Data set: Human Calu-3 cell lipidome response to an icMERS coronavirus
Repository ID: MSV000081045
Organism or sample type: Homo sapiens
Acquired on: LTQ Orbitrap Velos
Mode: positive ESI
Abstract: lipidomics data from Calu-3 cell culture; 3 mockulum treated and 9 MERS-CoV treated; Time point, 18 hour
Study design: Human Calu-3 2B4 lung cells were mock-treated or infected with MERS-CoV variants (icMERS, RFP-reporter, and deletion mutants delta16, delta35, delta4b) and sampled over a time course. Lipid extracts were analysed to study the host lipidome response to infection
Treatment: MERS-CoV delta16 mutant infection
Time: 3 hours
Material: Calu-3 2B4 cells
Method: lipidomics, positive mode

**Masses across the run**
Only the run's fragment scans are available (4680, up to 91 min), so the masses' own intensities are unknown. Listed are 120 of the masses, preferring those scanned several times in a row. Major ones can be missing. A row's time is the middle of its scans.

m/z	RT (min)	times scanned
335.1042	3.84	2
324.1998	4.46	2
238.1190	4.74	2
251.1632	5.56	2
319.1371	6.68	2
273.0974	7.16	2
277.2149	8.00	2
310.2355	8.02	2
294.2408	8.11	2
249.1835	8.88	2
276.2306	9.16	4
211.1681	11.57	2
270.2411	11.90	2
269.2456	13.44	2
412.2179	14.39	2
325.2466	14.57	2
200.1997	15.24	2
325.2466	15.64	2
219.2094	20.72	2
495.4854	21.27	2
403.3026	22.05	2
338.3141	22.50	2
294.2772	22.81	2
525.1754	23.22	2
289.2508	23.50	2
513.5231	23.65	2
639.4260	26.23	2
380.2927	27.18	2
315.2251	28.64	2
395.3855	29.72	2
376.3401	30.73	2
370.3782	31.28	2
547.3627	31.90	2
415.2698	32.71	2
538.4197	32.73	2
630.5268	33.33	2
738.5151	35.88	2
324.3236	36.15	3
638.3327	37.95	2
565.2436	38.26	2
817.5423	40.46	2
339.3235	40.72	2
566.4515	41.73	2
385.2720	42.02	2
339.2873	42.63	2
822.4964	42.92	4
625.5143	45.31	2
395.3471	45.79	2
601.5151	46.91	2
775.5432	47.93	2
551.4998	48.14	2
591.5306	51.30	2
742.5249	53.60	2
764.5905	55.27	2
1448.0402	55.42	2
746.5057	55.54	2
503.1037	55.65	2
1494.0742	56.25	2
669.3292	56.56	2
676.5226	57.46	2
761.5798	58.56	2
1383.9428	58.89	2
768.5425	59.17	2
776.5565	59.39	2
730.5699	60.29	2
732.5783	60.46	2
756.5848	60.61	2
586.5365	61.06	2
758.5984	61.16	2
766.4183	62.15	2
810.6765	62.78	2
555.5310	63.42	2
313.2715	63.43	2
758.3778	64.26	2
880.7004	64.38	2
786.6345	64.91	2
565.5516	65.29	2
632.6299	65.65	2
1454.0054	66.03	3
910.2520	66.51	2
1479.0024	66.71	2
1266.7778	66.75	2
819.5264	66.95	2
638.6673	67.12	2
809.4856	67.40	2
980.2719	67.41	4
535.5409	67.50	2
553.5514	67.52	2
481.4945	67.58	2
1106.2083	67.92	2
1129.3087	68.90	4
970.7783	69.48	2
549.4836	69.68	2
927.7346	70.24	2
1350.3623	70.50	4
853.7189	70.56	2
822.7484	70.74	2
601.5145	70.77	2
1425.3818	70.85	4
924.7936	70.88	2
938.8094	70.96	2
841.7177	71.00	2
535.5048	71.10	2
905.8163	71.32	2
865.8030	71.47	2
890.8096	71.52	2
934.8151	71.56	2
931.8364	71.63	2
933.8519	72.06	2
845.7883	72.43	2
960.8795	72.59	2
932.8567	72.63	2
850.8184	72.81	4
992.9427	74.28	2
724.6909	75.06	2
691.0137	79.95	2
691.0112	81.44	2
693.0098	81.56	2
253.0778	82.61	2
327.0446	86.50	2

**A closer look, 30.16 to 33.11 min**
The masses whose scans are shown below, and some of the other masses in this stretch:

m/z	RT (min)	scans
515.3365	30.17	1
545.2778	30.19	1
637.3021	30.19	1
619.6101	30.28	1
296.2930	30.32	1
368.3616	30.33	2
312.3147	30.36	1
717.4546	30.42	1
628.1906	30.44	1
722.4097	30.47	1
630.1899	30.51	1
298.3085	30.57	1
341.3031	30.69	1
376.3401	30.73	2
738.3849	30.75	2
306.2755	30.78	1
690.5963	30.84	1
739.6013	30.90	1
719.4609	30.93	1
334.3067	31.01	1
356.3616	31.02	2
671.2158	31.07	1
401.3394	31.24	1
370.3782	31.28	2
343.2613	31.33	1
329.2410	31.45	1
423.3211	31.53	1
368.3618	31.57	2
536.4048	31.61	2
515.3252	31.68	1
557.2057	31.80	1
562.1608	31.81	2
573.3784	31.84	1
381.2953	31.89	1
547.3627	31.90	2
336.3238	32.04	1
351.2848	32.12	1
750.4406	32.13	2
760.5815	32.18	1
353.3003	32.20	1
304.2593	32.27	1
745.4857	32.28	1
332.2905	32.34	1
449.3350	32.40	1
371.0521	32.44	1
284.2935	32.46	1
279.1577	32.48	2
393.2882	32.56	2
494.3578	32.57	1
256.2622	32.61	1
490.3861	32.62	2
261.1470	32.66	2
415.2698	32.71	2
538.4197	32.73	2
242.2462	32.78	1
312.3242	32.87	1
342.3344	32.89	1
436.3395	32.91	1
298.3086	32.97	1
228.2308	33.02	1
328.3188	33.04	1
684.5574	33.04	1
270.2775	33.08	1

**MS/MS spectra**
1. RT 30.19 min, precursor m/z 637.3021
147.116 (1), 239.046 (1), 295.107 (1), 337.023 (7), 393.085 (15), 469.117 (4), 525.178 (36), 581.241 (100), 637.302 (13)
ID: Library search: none. Tentative formulas, best first: C29H49O15+, score 0.87. The first would be C29H48O15 as [M+H]+. Under C29H49O15+: peaks explained: 581.241 C25H41O15+, 525.178 C21H33O15+, 393.085 C11H21O15+. Mass differences fit C4H8 to 581.241.

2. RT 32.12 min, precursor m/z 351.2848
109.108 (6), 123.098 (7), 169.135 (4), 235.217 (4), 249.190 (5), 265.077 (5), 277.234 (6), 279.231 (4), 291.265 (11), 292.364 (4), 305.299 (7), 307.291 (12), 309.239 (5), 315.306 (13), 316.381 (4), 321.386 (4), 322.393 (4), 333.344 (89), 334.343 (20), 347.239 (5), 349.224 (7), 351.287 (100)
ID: Ion formula probably C20H40NaO3+. Another ion of the same compound would help confirm this.

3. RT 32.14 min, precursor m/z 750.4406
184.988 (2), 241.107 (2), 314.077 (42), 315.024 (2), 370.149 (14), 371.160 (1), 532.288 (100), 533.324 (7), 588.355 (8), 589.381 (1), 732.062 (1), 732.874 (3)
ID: Ion C44H61N3NaO6+, likely [M+Na]+ of C44H61N3O6; structure open. This scan alone may not settle the call.
Chance of each structure for C44H61N3O6 [M+Na]+:
  CC(C)(C)c1cc(Cn2c(=O)n(Cc3cc(C(C)(C)C)c(O)c(C(C)(C)C)c3)c(=O)n(Cc3cc(C(C)(C)C)c(O)c(C(C)(C)C)c3)c2=O)ccc1O, p=0.17
  none of these, p=0.83
Peak formulas, by exact mass:
  370.149 C18H23N2NaO5+•
  532.288 C30H41N2NaO5+•
  588.355 C37H47N3NaO2+

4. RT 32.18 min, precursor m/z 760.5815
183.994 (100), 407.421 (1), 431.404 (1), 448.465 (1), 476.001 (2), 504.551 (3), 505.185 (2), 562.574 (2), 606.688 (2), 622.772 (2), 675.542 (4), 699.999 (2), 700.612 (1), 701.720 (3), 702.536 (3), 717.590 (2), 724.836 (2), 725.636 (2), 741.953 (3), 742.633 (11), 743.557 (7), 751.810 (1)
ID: A weak lead: PC 34:1, C42H83NO8P, [M]+.
Peak formulas, by exact mass:
  743.557 C42H80O8P+ loss of NH3

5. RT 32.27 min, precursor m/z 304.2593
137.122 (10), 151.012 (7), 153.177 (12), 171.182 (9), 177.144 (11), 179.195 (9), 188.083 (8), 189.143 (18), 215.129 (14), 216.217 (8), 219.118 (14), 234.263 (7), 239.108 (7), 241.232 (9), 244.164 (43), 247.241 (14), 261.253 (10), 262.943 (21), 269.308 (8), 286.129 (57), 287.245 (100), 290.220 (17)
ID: Ion formula C18H35NNaO+; adduct and structure open. Another ion of the same compound would help confirm this. Much of the strong signal is not assigned to this ion.

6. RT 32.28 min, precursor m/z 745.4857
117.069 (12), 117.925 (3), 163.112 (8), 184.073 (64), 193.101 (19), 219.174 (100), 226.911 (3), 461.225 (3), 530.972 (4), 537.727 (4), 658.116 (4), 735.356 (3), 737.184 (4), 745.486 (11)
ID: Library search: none. Tentative formulas, best first: C38H76NaO8P2+, score 0.26; C43H69O10+, score 0.14. Small ions: 163.112 C11H15O+, 117.069 C9H9+.

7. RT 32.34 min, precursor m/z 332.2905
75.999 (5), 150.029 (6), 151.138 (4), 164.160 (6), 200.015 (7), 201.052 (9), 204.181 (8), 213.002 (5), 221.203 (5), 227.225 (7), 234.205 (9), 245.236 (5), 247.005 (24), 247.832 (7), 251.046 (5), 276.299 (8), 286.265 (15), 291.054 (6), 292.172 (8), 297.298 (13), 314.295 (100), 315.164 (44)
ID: Ion formula probably C20H39NNaO+. Another ion of the same compound would help confirm this. Much of the strong signal is not assigned to this ion.

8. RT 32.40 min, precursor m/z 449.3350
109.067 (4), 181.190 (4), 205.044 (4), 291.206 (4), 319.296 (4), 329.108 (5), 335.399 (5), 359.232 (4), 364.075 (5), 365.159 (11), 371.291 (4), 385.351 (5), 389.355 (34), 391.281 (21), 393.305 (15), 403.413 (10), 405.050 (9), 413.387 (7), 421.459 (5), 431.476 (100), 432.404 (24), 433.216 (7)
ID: Ion formula probably C26H45N2O4+. This scan alone may not settle the call.

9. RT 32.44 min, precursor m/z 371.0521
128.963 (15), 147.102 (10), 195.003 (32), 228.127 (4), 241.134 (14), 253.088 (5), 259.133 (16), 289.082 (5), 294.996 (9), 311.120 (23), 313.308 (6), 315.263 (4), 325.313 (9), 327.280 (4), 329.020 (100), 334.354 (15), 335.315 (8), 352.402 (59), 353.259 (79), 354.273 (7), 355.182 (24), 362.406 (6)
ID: Likely metal adduct ion. This scan alone may not settle the call.

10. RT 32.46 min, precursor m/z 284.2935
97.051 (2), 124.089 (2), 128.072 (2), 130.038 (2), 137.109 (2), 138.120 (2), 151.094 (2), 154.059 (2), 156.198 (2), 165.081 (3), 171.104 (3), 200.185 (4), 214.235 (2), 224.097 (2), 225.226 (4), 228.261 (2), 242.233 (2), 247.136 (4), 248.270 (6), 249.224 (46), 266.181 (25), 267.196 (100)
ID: Ion formula probably C18H38NO+. Much of the strong signal is not assigned to this ion.

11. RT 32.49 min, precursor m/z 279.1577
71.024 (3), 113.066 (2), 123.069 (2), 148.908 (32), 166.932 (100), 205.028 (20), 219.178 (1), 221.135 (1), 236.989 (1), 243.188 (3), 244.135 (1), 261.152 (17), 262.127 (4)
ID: Ion formula probably C16H23O4+. This scan alone may not settle the call. Much of the strong signal is not assigned to this ion.

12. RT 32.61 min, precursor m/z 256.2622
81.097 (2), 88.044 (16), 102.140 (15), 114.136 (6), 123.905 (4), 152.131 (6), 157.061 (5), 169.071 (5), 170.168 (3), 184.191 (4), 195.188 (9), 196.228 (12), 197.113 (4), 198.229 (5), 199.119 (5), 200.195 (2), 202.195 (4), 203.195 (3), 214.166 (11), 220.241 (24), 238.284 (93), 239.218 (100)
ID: Ion formula probably C16H34NO+. Much of the strong signal is not assigned to this ion.

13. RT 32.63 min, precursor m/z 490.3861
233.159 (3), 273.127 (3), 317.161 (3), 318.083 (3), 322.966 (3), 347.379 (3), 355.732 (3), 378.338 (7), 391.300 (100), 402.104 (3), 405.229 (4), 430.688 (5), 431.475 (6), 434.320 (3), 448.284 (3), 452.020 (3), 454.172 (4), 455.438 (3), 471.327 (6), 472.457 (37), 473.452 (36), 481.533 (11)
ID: Ion formula probably C30H52NO4+.
Chance of each structure for C30H48O4 [M+NH4]+:
  Hederagenin, CC1(C)CCC2(C(=O)O)CCC3(C)C(=CCC4C5(C)CCC(O)C(C)(CO)C5CCC43C)C2C1, p=0.08
  Maslinic acid, CC1(C)CCC2(C(=O)O)CCC3(C)C(=CCC4C5(C)CC(O)C(O)C(C)(C)C5CCC43C)C2C1, p=0.06
  Corosolic acid, CC1CCC2(C(=O)O)CCC3(C)C(=CCC4C5(C)CC(O)C(O)C(C)(C)C5CCC43C)C2C1C, p=0.04
  none of these, p=0.82
Peak formulas, by exact mass:
  391.300 C28H39O+

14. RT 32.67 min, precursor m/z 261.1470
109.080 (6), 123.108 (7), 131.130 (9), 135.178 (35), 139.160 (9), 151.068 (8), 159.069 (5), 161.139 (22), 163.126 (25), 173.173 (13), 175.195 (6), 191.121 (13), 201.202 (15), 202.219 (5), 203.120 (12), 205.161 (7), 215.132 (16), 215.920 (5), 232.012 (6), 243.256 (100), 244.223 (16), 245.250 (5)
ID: Ion formula probably C16H21O3+. This scan alone may not settle the call. Much of the strong signal is not assigned to this ion.

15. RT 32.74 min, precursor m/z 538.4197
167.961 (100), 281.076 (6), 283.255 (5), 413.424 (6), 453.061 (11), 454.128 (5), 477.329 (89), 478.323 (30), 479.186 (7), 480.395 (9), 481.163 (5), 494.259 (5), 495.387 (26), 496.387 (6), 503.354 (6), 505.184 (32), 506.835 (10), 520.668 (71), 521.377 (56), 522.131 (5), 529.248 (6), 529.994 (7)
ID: Ion formula probably C28H61NO6P+.

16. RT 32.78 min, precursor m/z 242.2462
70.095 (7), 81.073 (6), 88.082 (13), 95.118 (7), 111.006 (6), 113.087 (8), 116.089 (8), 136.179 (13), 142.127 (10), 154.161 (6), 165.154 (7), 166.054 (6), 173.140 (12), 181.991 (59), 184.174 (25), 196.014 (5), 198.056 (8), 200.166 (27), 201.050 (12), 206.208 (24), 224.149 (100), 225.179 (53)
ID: Ion formula probably C15H32NO+. This scan alone may not settle the call. Much of the strong signal is not assigned to this ion.

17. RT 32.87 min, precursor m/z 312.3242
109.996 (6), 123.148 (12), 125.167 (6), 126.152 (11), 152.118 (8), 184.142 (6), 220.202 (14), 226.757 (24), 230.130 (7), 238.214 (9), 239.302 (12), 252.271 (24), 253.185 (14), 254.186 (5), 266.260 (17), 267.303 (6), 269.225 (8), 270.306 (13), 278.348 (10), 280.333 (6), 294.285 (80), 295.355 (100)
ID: Ion formula probably C20H42NO+.

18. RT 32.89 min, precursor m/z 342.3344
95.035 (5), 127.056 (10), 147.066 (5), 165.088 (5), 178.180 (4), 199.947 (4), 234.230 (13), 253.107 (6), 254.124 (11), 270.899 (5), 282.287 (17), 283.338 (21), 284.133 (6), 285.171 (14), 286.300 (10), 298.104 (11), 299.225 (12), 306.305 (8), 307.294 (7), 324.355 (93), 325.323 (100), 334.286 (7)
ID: Ion formula probably C21H44NO2+. Much of the strong signal is not assigned to this ion.

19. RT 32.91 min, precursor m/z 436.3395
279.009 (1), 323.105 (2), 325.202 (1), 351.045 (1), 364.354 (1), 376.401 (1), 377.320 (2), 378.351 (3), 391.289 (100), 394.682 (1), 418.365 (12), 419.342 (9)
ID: Ion formula C26H46NO4+; adduct and structure open. This scan alone may not settle the call. Much of the strong signal is not assigned to this ion.

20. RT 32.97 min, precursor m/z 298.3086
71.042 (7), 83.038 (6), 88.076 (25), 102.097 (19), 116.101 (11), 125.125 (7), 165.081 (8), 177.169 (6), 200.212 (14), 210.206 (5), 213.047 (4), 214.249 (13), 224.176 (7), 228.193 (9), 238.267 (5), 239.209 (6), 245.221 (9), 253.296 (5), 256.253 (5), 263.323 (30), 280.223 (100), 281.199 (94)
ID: Ion formula probably C19H40NO+.

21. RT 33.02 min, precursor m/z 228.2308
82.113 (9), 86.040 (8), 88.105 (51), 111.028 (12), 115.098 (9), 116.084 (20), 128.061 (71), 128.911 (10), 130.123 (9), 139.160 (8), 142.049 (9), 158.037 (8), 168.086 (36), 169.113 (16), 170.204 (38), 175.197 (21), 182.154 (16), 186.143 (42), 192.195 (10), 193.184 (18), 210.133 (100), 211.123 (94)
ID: Ion formula probably C14H30NO+. This scan alone may not settle the call. Much of the strong signal is not assigned to this ion.

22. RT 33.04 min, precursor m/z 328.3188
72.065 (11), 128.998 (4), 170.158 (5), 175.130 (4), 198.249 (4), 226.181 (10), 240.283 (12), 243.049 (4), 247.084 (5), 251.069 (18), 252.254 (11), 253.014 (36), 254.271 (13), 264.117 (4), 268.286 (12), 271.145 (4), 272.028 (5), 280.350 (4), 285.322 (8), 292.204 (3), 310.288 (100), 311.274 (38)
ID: Ion formula probably C20H42NO2+.

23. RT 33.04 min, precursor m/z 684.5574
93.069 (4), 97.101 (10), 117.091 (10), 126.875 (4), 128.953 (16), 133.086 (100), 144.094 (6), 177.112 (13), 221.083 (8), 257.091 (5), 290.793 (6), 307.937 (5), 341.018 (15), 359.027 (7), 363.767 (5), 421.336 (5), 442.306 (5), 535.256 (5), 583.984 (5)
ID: Likely siloxane background ion. This scan alone may not settle the call.

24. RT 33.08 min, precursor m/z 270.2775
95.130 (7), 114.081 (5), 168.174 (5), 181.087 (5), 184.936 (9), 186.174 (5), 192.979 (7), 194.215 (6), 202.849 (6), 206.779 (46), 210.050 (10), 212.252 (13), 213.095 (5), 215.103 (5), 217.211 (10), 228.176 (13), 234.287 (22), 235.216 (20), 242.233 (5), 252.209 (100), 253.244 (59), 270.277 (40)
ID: Ion formula probably C17H36NO+. This scan alone may not settle the call. Much of the strong signal is not assigned to this ion.

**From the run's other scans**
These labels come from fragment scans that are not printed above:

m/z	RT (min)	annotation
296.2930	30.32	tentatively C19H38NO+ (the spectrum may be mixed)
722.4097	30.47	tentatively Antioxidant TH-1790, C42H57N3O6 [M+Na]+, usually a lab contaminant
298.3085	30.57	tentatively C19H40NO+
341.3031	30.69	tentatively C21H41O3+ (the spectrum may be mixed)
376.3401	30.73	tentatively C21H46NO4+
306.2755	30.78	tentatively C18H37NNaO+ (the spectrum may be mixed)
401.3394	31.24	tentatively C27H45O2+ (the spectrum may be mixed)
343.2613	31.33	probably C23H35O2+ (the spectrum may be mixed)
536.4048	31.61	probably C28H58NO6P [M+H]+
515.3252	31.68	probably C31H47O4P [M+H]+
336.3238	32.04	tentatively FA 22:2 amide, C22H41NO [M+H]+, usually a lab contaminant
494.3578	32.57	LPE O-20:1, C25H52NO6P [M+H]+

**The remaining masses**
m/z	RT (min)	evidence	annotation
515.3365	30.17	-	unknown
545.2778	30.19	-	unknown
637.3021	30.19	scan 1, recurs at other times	unknown (perhaps background, or a peak's tail)
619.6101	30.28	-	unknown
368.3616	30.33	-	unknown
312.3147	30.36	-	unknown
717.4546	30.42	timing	probably [M+NH4]+ of the molecule that gives 722.4097 (tentatively Antioxidant TH-1790), usually a lab contaminant
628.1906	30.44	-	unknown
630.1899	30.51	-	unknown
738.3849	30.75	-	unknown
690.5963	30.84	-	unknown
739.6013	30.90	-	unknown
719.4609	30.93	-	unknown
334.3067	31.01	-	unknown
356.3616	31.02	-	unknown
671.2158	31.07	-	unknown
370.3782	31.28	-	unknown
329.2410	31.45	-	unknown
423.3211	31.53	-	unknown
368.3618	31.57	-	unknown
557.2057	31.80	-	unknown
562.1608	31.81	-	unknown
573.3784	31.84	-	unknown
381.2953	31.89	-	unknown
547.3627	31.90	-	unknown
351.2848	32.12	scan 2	tentatively C20H40NaO3+
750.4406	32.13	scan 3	probably C44H61N3O6 [M+Na]+
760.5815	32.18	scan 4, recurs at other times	tentatively PC 34:1, C42H83NO8P [M]+ (perhaps background, or a peak's tail)
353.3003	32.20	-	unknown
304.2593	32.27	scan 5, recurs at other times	probably C18H35NNaO+ (the spectrum may be mixed) (perhaps background, or a peak's tail)
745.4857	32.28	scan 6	unknown
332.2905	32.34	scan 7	tentatively C20H39NNaO+ (the spectrum may be mixed)
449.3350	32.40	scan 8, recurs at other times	tentatively C26H45N2O4+ (perhaps background, or a peak's tail)
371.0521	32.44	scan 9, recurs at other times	probably a metal adduct ion (perhaps background, or a peak's tail)
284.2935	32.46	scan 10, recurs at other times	tentatively C18H38NO+ (the spectrum may be mixed) (perhaps background, or a peak's tail)
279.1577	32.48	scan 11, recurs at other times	tentatively C16H23O4+ (the spectrum may be mixed) (perhaps background, or a peak's tail)
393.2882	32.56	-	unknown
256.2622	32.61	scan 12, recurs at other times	tentatively C16H34NO+ (the spectrum may be mixed) (perhaps background, or a peak's tail)
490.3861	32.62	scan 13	tentatively C30H52NO4+
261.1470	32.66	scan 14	tentatively C16H21O3+ (the spectrum may be mixed)
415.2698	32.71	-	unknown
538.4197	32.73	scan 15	tentatively C28H61NO6P+
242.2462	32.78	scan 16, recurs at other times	tentatively C15H32NO+ (the spectrum may be mixed) (perhaps background, or a peak's tail)
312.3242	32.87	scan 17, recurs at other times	tentatively C20H42NO+ (perhaps background, or a peak's tail)
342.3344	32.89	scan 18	tentatively C21H44NO2+ (the spectrum may be mixed)
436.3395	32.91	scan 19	probably C26H46NO4+ (the spectrum may be mixed)
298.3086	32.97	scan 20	tentatively C19H40NO+
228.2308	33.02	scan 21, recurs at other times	tentatively C14H30NO+ (the spectrum may be mixed) (perhaps background, or a peak's tail)
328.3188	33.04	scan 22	tentatively C20H42NO2+
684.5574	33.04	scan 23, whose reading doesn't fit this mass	unknown
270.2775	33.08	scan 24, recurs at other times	tentatively C17H36NO+ (the spectrum may be mixed) (perhaps background, or a peak's tail)

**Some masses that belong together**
- At 30.47 min, 2 masses probably come from one molecule, tentatively Antioxidant TH-1790 (C42H57N3O6), usually a lab contaminant: 722.4097 [M+Na]+ and 717.4546 [M+NH4]+.